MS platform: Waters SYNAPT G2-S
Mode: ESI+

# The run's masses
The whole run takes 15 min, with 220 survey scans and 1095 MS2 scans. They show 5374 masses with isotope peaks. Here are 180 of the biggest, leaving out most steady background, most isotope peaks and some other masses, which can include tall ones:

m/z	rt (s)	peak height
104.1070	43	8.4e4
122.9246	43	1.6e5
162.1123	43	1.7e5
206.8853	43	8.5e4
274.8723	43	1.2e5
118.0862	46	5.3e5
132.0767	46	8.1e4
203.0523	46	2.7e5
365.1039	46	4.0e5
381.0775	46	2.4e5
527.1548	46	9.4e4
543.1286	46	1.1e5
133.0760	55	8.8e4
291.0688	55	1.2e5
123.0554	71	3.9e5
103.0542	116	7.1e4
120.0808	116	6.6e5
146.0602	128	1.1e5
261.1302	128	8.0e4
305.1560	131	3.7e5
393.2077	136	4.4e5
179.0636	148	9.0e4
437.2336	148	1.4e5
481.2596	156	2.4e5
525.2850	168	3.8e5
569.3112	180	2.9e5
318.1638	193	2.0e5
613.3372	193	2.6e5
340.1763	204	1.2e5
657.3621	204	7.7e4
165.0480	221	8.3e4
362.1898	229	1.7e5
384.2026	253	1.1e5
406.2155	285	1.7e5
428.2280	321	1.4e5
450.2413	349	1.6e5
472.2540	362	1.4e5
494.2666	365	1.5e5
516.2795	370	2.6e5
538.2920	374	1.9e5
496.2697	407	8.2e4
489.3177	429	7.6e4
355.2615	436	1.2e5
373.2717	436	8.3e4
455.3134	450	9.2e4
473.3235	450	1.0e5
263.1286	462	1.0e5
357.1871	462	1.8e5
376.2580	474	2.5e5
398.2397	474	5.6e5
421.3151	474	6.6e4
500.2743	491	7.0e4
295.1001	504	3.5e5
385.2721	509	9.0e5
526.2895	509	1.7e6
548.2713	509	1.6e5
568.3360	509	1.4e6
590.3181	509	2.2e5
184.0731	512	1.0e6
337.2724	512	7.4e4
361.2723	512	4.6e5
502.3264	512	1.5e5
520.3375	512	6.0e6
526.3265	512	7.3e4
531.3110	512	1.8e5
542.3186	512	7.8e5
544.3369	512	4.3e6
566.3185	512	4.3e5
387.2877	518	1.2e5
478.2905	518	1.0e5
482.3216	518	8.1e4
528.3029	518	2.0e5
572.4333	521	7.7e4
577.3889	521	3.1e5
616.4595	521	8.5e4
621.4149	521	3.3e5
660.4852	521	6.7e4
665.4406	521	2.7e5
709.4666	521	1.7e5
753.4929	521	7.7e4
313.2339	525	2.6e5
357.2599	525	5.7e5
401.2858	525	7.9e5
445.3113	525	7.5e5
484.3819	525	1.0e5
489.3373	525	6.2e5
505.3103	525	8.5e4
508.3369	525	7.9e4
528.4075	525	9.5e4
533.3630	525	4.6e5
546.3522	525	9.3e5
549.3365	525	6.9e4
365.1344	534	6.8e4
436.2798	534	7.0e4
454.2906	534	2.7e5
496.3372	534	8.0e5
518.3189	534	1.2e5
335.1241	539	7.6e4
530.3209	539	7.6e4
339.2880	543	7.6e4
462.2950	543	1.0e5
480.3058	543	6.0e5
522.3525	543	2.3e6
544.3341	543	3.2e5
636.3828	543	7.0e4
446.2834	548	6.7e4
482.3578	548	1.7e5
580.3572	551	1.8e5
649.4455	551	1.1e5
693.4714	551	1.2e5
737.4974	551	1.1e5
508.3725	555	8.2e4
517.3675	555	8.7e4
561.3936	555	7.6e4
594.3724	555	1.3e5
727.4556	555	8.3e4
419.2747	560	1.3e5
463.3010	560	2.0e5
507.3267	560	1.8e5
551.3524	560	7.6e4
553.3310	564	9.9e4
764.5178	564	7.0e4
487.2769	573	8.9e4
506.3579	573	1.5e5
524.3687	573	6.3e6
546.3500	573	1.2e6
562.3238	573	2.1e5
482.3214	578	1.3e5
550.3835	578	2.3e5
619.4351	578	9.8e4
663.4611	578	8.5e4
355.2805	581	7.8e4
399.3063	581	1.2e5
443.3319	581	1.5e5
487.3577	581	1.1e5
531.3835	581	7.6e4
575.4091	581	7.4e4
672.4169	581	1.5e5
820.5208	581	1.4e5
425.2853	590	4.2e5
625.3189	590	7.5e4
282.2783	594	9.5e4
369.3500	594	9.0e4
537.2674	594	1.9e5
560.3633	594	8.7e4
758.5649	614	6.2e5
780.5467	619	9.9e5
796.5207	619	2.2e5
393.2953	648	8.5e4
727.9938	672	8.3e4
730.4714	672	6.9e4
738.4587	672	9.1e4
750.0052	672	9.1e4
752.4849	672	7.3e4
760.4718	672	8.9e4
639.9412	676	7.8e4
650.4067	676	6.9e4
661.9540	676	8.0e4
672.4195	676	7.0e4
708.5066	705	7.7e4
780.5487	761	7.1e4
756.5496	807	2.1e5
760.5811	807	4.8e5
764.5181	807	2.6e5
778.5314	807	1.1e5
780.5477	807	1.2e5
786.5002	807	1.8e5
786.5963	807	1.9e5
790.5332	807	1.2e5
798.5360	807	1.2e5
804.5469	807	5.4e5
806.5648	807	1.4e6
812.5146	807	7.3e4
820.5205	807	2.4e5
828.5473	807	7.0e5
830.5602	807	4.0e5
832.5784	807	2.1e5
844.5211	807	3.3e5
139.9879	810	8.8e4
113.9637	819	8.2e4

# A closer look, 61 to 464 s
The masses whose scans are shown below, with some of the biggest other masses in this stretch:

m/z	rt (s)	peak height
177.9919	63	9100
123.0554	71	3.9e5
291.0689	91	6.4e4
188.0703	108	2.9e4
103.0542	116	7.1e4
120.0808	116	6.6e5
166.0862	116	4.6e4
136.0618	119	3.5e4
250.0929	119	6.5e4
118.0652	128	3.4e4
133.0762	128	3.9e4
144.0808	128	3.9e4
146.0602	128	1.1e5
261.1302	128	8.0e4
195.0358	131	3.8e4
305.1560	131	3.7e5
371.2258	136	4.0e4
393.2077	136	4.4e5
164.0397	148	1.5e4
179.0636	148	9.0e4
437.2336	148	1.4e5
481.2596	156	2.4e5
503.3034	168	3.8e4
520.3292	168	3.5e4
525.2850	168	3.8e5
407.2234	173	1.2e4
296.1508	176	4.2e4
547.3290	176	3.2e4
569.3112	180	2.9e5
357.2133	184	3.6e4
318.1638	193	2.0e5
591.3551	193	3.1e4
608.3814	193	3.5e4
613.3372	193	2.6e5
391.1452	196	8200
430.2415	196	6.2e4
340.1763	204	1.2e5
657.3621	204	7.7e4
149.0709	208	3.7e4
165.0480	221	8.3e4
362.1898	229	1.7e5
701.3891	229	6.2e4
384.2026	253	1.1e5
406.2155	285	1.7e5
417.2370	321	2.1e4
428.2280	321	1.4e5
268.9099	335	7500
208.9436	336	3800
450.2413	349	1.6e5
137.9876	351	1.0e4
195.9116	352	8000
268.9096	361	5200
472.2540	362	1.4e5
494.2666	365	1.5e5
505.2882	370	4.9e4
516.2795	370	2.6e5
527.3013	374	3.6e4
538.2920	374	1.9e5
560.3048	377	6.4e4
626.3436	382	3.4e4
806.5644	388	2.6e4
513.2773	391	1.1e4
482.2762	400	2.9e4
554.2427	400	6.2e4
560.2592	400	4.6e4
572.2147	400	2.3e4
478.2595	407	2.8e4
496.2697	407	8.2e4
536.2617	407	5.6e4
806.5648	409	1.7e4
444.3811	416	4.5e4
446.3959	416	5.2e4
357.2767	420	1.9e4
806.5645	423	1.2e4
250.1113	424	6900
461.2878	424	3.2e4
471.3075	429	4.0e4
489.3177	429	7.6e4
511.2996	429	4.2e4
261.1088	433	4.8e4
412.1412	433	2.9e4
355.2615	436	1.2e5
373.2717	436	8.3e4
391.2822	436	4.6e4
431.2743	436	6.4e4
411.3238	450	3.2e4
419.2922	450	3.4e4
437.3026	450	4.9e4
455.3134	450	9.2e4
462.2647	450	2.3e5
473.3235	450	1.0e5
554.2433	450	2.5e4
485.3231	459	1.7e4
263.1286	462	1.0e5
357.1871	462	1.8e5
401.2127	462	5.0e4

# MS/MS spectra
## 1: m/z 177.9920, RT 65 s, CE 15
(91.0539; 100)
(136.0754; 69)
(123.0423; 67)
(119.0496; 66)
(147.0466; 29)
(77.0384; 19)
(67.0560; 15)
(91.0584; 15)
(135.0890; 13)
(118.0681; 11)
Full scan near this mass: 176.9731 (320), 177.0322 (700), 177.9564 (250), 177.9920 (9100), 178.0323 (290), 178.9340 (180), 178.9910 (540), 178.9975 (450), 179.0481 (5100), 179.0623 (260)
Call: No confident formula. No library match.

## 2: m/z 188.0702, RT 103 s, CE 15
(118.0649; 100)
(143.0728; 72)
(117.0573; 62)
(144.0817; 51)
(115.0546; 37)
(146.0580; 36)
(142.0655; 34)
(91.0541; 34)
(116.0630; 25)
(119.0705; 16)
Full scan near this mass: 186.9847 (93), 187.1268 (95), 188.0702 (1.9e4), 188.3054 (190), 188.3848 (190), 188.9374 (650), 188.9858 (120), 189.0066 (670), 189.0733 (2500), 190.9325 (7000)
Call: Ion formula C11H10NO2+; adduct and structure open. (p = 1.00).
Fragment ions:
- 144.0817: C10H10N+
- 143.0728: C10H9N+•
- 142.0655: C10H8N+
- 118.0649: C8H8N+
- 117.0573: C8H7N+•
- 116.0630: C9H8+•
- 115.0546: C9H7+
- 91.0541: C7H7+

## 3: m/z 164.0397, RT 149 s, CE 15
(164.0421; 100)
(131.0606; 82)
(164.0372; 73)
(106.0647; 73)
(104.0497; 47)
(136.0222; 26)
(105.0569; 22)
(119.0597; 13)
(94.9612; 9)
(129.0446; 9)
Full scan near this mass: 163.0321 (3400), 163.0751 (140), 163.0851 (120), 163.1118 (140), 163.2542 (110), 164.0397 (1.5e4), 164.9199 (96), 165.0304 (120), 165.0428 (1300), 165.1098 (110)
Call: No confident formula. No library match.

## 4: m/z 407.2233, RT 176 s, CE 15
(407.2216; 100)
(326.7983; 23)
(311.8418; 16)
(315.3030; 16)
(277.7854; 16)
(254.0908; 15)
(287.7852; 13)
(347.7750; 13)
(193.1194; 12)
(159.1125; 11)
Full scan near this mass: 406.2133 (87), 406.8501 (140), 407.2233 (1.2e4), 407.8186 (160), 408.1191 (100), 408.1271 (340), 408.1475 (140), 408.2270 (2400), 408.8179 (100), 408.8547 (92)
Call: No confident formula. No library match.

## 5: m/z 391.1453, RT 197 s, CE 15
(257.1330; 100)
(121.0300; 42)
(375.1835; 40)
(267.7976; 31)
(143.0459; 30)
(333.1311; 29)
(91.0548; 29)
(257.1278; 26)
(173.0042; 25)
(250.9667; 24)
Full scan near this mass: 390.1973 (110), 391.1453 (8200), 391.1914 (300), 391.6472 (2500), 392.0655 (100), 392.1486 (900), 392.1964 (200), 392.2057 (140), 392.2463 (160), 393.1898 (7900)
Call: No confident formula. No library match.

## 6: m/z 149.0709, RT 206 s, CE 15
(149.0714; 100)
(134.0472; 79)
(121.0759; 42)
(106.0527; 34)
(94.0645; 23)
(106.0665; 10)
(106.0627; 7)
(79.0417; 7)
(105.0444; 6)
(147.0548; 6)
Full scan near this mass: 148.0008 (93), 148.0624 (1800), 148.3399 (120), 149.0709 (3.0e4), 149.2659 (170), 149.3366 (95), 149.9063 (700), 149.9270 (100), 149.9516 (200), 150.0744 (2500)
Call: Ion C8H9N2O+, likely [M+H]+ of C8H8N2O; structure open. (p = 0.97).
Structure candidates for C8H8N2O [M+H]+, most likely first:
- 5-methyl-1,3-dihydrobenzimidazol-2-one, Cc1ccc2[nH]c(=O)[nH]c2c1: 50%
- 4-methyl-1,3-dihydrobenzimidazol-2-one, Cc1cccc2[nH]c(=O)[nH]c12: 9%
- something else: 41%
Fragment ions:
- 149.0714: C8H9N2O+ (precursor)
- 134.0472: C7H6N2O+•
- 121.0759: C7H9N2+
- 106.0527: C6H6N2+•
- 105.0444: C6H5N2+
- 94.0645: C6H8N+

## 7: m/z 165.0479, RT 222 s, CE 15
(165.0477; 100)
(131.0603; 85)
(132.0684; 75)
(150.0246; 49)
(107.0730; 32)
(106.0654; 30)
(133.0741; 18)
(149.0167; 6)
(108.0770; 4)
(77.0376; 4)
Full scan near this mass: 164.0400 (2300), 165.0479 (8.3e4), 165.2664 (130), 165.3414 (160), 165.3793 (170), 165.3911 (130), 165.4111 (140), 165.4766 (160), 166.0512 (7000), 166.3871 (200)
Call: Ion C8H9N2S+, likely [M+H]+ of C8H8N2S; structure open. (p = 0.76). Likely class: Benzimidazoles.
Structure candidates for C8H8N2S [M+H]+, most likely first:
- 4-methyl-1,3-dihydrobenzimidazole-2-thione, Cc1cccc2[nH]c(=S)[nH]c12: 34%
- 5-methyl-1,3-dihydrobenzimidazole-2-thione, Cc1ccc2[nH]c(=S)[nH]c2c1: 23%
- 5-methyl-1,2-dihydroindazole-3-thione, Cc1ccc2[nH][nH]c(=S)c2c1: 3%
- something else: 40%
Fragment ions:
- 165.0477: C8H9N2S+ (precursor)
- 150.0246: C7H6N2S+•
- 149.0167: C7H5N2S+
- 132.0684: C8H8N2+•
- 131.0603: C8H7N2+
- 107.0730: C7H9N+•
- 106.0654: C7H8N+
- 77.0376: C6H5+

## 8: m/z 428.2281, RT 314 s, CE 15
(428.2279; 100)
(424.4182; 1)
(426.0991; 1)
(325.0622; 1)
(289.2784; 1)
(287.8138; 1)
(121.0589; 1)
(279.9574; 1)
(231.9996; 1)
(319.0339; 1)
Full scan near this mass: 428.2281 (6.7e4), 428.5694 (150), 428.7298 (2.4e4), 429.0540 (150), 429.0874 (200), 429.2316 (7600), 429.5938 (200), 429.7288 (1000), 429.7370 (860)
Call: Reads as multiply charged ion. Another ion of the same compound would help confirm this. (p = 0.90)

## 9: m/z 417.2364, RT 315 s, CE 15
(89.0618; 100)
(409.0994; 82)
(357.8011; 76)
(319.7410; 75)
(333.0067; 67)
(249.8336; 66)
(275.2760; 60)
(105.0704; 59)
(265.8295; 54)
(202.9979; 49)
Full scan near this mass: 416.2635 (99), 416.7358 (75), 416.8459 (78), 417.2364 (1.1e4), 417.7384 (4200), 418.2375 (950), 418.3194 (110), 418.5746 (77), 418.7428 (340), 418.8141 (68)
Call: Reads as multiply charged ion. Another ion of the same compound would help confirm this. (p = 0.90)

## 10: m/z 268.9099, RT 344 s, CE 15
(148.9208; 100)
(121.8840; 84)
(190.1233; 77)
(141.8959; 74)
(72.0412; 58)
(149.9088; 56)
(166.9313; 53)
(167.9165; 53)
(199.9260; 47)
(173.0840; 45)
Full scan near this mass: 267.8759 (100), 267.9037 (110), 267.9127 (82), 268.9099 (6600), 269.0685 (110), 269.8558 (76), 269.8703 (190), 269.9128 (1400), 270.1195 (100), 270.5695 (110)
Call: No confident formula. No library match.

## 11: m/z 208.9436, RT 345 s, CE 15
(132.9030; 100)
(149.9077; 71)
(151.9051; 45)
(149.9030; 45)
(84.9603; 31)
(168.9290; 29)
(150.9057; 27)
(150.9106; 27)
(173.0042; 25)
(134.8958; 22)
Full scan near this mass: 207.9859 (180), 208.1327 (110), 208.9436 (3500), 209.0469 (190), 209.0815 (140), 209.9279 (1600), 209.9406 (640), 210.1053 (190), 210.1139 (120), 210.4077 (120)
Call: Reads as inorganic or metal-containing ion. A better scan would help confirm this. (p = 0.78)

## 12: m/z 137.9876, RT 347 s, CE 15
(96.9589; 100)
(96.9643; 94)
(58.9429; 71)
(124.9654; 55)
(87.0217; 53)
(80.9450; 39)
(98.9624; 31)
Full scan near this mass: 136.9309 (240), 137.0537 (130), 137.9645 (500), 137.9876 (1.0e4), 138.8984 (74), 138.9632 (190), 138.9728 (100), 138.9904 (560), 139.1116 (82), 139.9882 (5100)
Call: Reads as inorganic or metal-containing ion. A better scan would help confirm this. (p = 0.78)

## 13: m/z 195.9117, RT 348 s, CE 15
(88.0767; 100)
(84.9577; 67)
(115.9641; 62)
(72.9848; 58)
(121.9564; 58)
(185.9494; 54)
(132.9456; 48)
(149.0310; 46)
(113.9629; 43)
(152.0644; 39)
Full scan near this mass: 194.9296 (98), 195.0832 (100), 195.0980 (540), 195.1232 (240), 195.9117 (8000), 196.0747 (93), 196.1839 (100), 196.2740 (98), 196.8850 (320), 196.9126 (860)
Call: Reads as inorganic or metal-containing ion. A better scan would help confirm this. (p = 0.78)

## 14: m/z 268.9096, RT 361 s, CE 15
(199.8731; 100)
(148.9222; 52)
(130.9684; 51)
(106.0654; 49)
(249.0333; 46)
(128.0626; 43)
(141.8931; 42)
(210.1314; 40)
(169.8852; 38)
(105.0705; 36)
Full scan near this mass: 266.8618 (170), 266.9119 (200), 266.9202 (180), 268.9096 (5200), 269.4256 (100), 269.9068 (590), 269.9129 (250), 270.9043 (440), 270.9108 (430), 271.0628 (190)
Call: No confident formula. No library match.

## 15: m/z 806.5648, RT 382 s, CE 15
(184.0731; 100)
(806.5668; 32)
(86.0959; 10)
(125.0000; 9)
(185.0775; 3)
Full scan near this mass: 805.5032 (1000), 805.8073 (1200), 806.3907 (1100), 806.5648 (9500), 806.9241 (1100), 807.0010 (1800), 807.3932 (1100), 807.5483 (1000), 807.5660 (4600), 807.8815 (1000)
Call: [M+H]+ of PC 38:6, C46H80NO8P. (p = 0.97).
Fragment ions:
- 806.5668: C46H81NO8P+ (precursor)
- 184.0731: C5H15NO4P+
- 125.0000: C2H6O4P+
- 86.0959: C5H12N+

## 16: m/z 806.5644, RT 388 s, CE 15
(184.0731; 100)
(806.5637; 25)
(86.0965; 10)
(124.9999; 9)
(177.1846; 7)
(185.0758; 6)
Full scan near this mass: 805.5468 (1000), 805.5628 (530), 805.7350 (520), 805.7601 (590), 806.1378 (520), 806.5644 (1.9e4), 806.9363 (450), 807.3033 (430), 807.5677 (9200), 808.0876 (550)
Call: [M+H]+ of PC 38:6, C46H80NO8P (rule-based lipid annotation).
Fragment ions:
- 806.5637: C46H81NO8P+ (precursor)
- 184.0731: C5H15NO4P+
- 124.9999: C2H6O4P+
- 86.0965: C5H12N+

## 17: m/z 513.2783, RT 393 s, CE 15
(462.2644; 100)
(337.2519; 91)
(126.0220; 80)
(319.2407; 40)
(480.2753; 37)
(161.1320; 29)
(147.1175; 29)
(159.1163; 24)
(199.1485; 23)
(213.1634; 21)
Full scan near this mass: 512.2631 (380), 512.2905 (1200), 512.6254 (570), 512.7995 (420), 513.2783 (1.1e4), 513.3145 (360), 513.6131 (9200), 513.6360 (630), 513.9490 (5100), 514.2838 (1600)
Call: No confident formula. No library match. The spectrum may be mixed.

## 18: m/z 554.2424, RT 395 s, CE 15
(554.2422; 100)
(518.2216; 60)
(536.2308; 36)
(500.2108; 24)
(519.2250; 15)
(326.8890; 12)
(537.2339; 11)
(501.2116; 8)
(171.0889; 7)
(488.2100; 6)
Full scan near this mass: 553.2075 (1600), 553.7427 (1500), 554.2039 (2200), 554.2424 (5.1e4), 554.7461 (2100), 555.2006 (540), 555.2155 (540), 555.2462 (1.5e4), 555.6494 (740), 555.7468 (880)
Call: Formula only (level 4): ion C26H30F2N9O3+; adduct uncertain.
Fragment ions:
- 554.2422: C26H30F2N9O3+ (precursor)
- 536.2308: C26H28F2N9O2+
- 518.2216: C26H26F2N9O+
- 500.2108: C26H24F2N9+
- 488.2100: C25H24F2N9+

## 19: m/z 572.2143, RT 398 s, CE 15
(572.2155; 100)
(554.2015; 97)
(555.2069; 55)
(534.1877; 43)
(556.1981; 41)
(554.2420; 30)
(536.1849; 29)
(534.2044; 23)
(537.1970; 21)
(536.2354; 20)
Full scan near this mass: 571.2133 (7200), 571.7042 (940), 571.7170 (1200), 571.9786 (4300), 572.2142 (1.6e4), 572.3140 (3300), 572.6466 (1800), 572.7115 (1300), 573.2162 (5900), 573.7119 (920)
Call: No confident formula. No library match. The spectrum may be mixed.

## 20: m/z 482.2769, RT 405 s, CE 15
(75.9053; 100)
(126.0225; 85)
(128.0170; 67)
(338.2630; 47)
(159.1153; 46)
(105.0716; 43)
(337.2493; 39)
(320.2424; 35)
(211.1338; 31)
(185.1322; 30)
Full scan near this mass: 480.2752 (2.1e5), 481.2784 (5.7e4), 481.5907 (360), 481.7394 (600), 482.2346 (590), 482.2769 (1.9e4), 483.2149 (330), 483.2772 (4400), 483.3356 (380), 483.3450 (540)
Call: No confident formula. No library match.

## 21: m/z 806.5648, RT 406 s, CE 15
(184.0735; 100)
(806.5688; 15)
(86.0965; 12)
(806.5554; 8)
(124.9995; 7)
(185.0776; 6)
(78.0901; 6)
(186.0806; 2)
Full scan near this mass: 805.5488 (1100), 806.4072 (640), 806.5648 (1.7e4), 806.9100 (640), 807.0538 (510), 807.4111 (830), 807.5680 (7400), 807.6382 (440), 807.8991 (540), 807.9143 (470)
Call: Fragments are those of a phosphatidylcholine. Mass fits PC 38:6, C46H80NO8P, as [M+H]+.
Fragment ions:
- 806.5688: C46H81NO8P+ (precursor)
- 184.0735: C5H15NO4P+
- 124.9995: C2H6O4P+
- 86.0965: C5H12N+

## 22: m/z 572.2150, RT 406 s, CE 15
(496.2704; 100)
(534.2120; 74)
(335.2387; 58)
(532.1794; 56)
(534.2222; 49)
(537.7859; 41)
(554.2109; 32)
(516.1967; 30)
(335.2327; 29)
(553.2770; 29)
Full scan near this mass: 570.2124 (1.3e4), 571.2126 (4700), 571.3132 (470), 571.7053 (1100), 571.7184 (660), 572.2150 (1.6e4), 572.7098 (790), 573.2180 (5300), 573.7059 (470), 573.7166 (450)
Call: No confident formula. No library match.

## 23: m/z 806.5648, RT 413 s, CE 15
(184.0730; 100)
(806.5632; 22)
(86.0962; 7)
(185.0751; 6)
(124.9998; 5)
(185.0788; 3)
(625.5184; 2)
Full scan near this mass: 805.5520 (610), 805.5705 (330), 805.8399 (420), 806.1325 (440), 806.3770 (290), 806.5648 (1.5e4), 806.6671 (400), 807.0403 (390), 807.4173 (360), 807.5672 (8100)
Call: Fragments are those of a phosphatidylcholine. Mass fits PC 38:6, C46H80NO8P, as [M+H]+. Sum composition; the individual chains are not resolved.
Fragment ions:
- 806.5632: C46H81NO8P+ (precursor)
- 184.0730: C5H15NO4P+
- 124.9998: C2H6O4P+
- 86.0962: C5H12N+

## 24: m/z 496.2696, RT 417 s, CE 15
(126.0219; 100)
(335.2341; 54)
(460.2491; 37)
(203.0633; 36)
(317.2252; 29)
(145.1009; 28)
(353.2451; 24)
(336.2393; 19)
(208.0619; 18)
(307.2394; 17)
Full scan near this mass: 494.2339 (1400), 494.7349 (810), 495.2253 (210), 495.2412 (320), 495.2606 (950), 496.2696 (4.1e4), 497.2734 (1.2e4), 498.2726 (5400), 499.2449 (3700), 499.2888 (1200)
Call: Ion C26H42NO6S+, likely [M+H]+ of C26H41NO6S; structure open.

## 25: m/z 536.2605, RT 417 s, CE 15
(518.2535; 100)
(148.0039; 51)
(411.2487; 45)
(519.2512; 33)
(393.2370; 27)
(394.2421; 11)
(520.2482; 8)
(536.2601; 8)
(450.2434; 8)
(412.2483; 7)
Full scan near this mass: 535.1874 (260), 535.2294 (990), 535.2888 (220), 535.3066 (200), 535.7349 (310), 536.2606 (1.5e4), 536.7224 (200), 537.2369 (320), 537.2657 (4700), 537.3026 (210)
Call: Tentatively CC(CCC(=O)NCCS(=O)(=O)O)C1CCC2C3C(O)CC4CC(O)CCC4(C)C3CC(=O)C12C or a related isomer (C26H43NO7S, [M+Na]+). (p = 0.60). Likely class: Steroids and steroid derivatives.
Fragment ions:
- 536.2601: C26H43NNaO7S+ (precursor)
- 518.2535: C26H41NNaO6S+
- 148.0039: C2H7NNaO3S+

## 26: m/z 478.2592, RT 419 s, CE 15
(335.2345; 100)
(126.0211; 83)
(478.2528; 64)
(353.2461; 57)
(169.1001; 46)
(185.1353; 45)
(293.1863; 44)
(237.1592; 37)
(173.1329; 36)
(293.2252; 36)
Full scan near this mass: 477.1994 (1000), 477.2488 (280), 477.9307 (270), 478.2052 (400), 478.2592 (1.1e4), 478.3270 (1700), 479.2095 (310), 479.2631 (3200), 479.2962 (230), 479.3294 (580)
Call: Appears at about the same time as scan 24, and the two masses fit one molecule, C26H41NO6S, as [M+H]+ there and [M+H-H2O]+ here. Without that clue: No confident formula. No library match.

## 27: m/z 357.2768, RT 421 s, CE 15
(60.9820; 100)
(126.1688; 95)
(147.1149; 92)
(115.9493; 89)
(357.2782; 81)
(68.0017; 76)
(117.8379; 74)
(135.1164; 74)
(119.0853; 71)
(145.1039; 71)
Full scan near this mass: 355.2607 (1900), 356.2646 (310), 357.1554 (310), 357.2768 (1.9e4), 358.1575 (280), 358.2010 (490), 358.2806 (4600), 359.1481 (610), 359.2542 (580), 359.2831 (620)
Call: Tentative composition C24H37O2+. Much of the strong signal is not assigned to this ion.

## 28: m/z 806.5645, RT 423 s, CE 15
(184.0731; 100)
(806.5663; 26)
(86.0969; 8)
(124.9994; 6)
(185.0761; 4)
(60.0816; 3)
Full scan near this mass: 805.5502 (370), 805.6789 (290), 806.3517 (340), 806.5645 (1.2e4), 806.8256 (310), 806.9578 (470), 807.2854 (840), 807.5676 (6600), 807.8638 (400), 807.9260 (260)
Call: PC 38:6, C46H80NO8P, [M+H]+; phosphatidylcholine by its class-specific fragments.
Fragment ions:
- 806.5663: C46H81NO8P+ (precursor)
- 184.0731: C5H15NO4P+
- 124.9994: C2H6O4P+
- 86.0969: C5H12N+

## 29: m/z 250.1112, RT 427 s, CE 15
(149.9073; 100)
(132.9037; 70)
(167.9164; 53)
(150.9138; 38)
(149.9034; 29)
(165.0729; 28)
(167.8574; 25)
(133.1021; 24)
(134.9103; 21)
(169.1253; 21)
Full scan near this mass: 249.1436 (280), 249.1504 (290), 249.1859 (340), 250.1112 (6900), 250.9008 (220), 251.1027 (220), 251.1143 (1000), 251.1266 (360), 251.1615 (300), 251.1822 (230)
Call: No confident formula. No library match.

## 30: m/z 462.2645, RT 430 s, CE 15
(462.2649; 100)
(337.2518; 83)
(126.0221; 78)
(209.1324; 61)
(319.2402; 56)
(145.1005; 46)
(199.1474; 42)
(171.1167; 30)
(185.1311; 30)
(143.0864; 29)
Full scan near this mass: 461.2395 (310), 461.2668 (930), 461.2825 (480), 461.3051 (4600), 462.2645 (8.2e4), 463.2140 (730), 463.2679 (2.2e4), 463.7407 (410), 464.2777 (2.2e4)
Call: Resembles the [M+H]+ spectrum of FA 18:3 amide of taurine (m/z 386.2360); the precursor differs by +C6H4. Formula C26H39NO4S, [M+H]+. The link is tentative.
Fragment ions:
- 462.2649: C26H40NO4S+ (precursor)
- 337.2518: C24H33O+
- 209.1324: C16H17+
- 199.1474: C15H19+
- 171.1167: C13H15+
- 145.1005: C11H13+
- 126.0221: C2H8NO3S+

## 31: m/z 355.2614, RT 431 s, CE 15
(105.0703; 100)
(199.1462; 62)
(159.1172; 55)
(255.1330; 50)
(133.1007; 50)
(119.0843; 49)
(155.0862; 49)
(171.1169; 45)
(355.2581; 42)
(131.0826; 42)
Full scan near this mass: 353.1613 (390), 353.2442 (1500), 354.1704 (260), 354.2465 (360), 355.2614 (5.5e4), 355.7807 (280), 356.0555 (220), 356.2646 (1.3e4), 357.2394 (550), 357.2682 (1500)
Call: Ion formula C24H35O2+; adduct and structure open.

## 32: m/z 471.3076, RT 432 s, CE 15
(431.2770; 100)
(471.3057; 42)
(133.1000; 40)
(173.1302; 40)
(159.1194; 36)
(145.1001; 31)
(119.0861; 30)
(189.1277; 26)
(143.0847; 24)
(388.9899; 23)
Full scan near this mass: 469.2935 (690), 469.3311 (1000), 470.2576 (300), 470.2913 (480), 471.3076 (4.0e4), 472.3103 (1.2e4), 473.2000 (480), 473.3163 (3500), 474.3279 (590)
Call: Tentative composition C29H43O5+.

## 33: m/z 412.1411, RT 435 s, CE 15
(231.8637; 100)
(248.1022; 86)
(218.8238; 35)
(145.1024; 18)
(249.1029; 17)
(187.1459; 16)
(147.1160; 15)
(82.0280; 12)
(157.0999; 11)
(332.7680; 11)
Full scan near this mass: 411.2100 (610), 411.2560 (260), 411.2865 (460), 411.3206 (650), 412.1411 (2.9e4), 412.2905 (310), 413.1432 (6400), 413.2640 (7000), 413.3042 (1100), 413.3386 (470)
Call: No confident formula. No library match.

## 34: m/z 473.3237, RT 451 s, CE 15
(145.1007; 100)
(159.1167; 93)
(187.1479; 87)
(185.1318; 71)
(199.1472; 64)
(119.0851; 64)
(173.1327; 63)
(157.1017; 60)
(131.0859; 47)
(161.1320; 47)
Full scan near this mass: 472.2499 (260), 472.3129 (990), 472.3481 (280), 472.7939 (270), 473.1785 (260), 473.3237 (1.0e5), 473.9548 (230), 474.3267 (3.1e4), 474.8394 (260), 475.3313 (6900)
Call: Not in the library, but it fragments like Dumortierigenin (CC1(C)CC(O)C23CC(OC2=O)C2(C)C(=CCC4C5(C)CCC(O)C(C)(C)C5CCC42C)C3C1) offset by +1.9793 = +O -CH2. Formula C29H44O5, [M+H]+. The scaffold is a hypothesis.
Fragment ions:
- 199.1472: C15H19+
- 187.1479: C14H19+
- 185.1318: C14H17+
- 173.1327: C13H17+
- 161.1320: C12H17+
- 159.1167: C12H15+
- 157.1017: C12H13+
- 145.1007: C11H13+
- 131.0859: C10H11+
- 119.0851: C9H11+

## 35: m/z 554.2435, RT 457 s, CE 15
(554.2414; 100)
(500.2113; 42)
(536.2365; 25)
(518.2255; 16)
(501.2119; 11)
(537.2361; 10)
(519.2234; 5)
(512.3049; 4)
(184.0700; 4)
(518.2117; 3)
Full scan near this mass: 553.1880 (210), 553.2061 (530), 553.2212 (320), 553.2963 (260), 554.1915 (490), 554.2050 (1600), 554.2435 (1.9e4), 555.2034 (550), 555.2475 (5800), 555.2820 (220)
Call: Losses from the precursor: H2O to 536.2365, 2 H2O to 518.2255. Ranked ion formulas (unconfirmed): C27H37N3NaO8+ 0.27. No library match.

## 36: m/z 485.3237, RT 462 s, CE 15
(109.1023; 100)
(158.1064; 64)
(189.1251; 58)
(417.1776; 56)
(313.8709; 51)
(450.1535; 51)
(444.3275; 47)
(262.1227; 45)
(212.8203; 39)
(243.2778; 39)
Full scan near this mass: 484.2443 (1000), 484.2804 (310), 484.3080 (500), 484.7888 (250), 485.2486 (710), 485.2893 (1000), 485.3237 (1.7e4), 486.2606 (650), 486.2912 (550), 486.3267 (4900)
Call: Tentative composition C30H45O5+. Much of the strong signal is not assigned to this ion.

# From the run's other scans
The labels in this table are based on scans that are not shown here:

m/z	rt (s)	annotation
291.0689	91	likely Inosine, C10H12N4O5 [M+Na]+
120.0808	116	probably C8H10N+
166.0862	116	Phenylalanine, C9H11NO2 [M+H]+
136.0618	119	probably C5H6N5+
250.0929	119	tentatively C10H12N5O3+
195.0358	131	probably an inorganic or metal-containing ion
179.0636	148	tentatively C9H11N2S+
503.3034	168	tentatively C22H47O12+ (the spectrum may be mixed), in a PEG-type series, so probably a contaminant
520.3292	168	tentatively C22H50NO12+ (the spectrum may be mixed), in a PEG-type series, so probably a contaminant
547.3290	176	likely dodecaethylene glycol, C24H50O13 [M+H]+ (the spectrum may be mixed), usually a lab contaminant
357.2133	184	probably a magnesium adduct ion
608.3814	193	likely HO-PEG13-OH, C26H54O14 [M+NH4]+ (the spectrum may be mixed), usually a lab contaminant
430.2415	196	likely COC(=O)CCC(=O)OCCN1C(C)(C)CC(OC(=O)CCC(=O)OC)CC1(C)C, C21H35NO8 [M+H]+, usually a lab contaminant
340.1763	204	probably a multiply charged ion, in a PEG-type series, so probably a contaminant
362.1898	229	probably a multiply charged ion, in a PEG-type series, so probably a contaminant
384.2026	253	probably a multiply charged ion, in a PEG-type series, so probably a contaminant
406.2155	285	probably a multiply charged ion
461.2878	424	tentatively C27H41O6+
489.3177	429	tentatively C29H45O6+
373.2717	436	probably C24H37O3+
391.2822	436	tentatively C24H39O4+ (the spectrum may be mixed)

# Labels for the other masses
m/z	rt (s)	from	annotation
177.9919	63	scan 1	no label
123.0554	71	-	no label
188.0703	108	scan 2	C11H10NO2+
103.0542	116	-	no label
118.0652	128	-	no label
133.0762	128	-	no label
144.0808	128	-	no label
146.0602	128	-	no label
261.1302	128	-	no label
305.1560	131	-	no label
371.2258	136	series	likely an ethoxylated polymer, one of a series with steps of C2H4O
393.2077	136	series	likely an ethoxylated polymer, one of a series with steps of C2H4O
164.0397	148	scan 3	no label
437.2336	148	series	likely an ethoxylated polymer, one of a series with steps of C2H4O
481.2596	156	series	likely an ethoxylated polymer, one of a series with steps of C2H4O
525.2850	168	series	likely an ethoxylated polymer, one of a series with steps of C2H4O
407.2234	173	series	likely an ethoxylated polymer, one of a series with steps of C2H4O
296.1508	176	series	likely an ethoxylated polymer, one of a series with steps of C2H4O
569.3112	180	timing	probably [M+Na]+ of the molecule that gives 547.3290 (likely dodecaethylene glycol), usually a lab contaminant
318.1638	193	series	likely an ethoxylated polymer, one of a series with steps of C2H4O
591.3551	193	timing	probably [M+H]+ of the molecule that gives 608.3814 (likely HO-PEG13-OH), usually a lab contaminant
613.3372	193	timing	probably [M+Na]+ of the molecule that gives 608.3814 (likely HO-PEG13-OH), usually a lab contaminant
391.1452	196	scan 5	no label
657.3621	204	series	likely an ethoxylated polymer, one of a series with steps of C2H4O
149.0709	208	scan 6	probably C8H8N2O [M+H]+
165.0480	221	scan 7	probably C8H8N2S [M+H]+
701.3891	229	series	likely an ethoxylated polymer, one of a series with steps of C2H4O
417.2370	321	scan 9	probably a multiply charged ion, in a PEG-type series, so probably a contaminant
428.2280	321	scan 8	probably a multiply charged ion, in a PEG-type series, so probably a contaminant
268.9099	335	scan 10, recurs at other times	no label (perhaps background, or a peak's tail)
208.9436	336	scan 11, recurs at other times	probably an inorganic or metal-containing ion (perhaps background, or a peak's tail)
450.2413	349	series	likely an ethoxylated polymer, one of a series with steps of C2H4O
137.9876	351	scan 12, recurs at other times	probably an inorganic or metal-containing ion (perhaps background, or a peak's tail)
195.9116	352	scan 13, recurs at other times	probably an inorganic or metal-containing ion (perhaps background, or a peak's tail)
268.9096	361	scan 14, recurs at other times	no label (perhaps background, or a peak's tail)
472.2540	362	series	likely an ethoxylated polymer, one of a series with steps of C2H4O
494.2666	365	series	likely an ethoxylated polymer, one of a series with steps of C2H4O
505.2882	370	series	likely an ethoxylated polymer, one of a series with steps of C2H4O
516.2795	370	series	likely an ethoxylated polymer, one of a series with steps of C2H4O
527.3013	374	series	likely an ethoxylated polymer, one of a series with steps of C2H4O
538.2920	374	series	likely an ethoxylated polymer, one of a series with steps of C2H4O
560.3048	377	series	likely an ethoxylated polymer, one of a series with steps of C2H4O
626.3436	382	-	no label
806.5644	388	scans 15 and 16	PC 38:6, C46H80NO8P [M+H]+
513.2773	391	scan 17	no label
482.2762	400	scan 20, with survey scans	probably an isotope peak of 480.2751
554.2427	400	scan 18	C26H30F2N9O3+
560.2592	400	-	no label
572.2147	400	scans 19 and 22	no label
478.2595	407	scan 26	no label
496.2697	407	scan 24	probably C26H41NO6S [M+H]+
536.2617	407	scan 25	tentatively CC(CCC(=O)NCCS(=O)(=O)O)C1CCC2C3C(O)CC4CC(O)CCC4(C)C3CC(=O)C12C or an isomer, C26H43NO7S [M+Na]+
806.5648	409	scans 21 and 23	PC 38:6, C46H80NO8P [M+H]+
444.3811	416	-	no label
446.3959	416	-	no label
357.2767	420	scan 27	tentatively C24H37O2+ (the spectrum may be mixed)
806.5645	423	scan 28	PC 38:6, C46H80NO8P [M+H]+
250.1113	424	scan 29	no label
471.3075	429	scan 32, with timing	probably [M+H-H2O]+ of the molecule that gives 489.3177 (tentatively C29H44O6)
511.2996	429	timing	probably [M+Na]+ of the molecule that gives 489.3177 (tentatively C29H44O6)
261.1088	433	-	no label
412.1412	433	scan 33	no label
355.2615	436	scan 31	probably C24H35O2+
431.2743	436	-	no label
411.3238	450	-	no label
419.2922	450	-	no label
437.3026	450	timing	probably [M+H-2H2O]+ of the molecule that gives 473.3235 (C29H44O5)
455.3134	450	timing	probably [M+H-H2O]+ of the molecule that gives 473.3235 (C29H44O5)
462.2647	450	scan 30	probably C26H39NO4S [M+H]+
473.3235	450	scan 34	probably C29H44O5 [M+H]+
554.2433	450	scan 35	no label
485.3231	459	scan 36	tentatively C30H45O5+ (the spectrum may be mixed)
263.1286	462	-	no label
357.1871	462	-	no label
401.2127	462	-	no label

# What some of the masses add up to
- At 176 s, 2 masses probably come from one molecule, likely dodecaethylene glycol (C24H50O13), usually a lab contaminant: 547.3290 [M+H]+ and 569.3112 [M+Na]+.
- At 193 s, 3 masses probably come from one molecule, likely HO-PEG13-OH (C26H54O14), usually a lab contaminant: 608.3814 [M+NH4]+, 591.3551 [M+H]+ and 613.3372 [M+Na]+.
- At 429 s, 3 masses probably come from one molecule, C29H44O6: 489.3177 [M+H]+, 511.2996 [M+Na]+ and 471.3075 [M+H-H2O]+.
- At 450 s, 3 masses probably come from one molecule, C29H44O5: 473.3235 [M+H]+, 455.3134 [M+H-H2O]+ and 437.3026 [M+H-2H2O]+.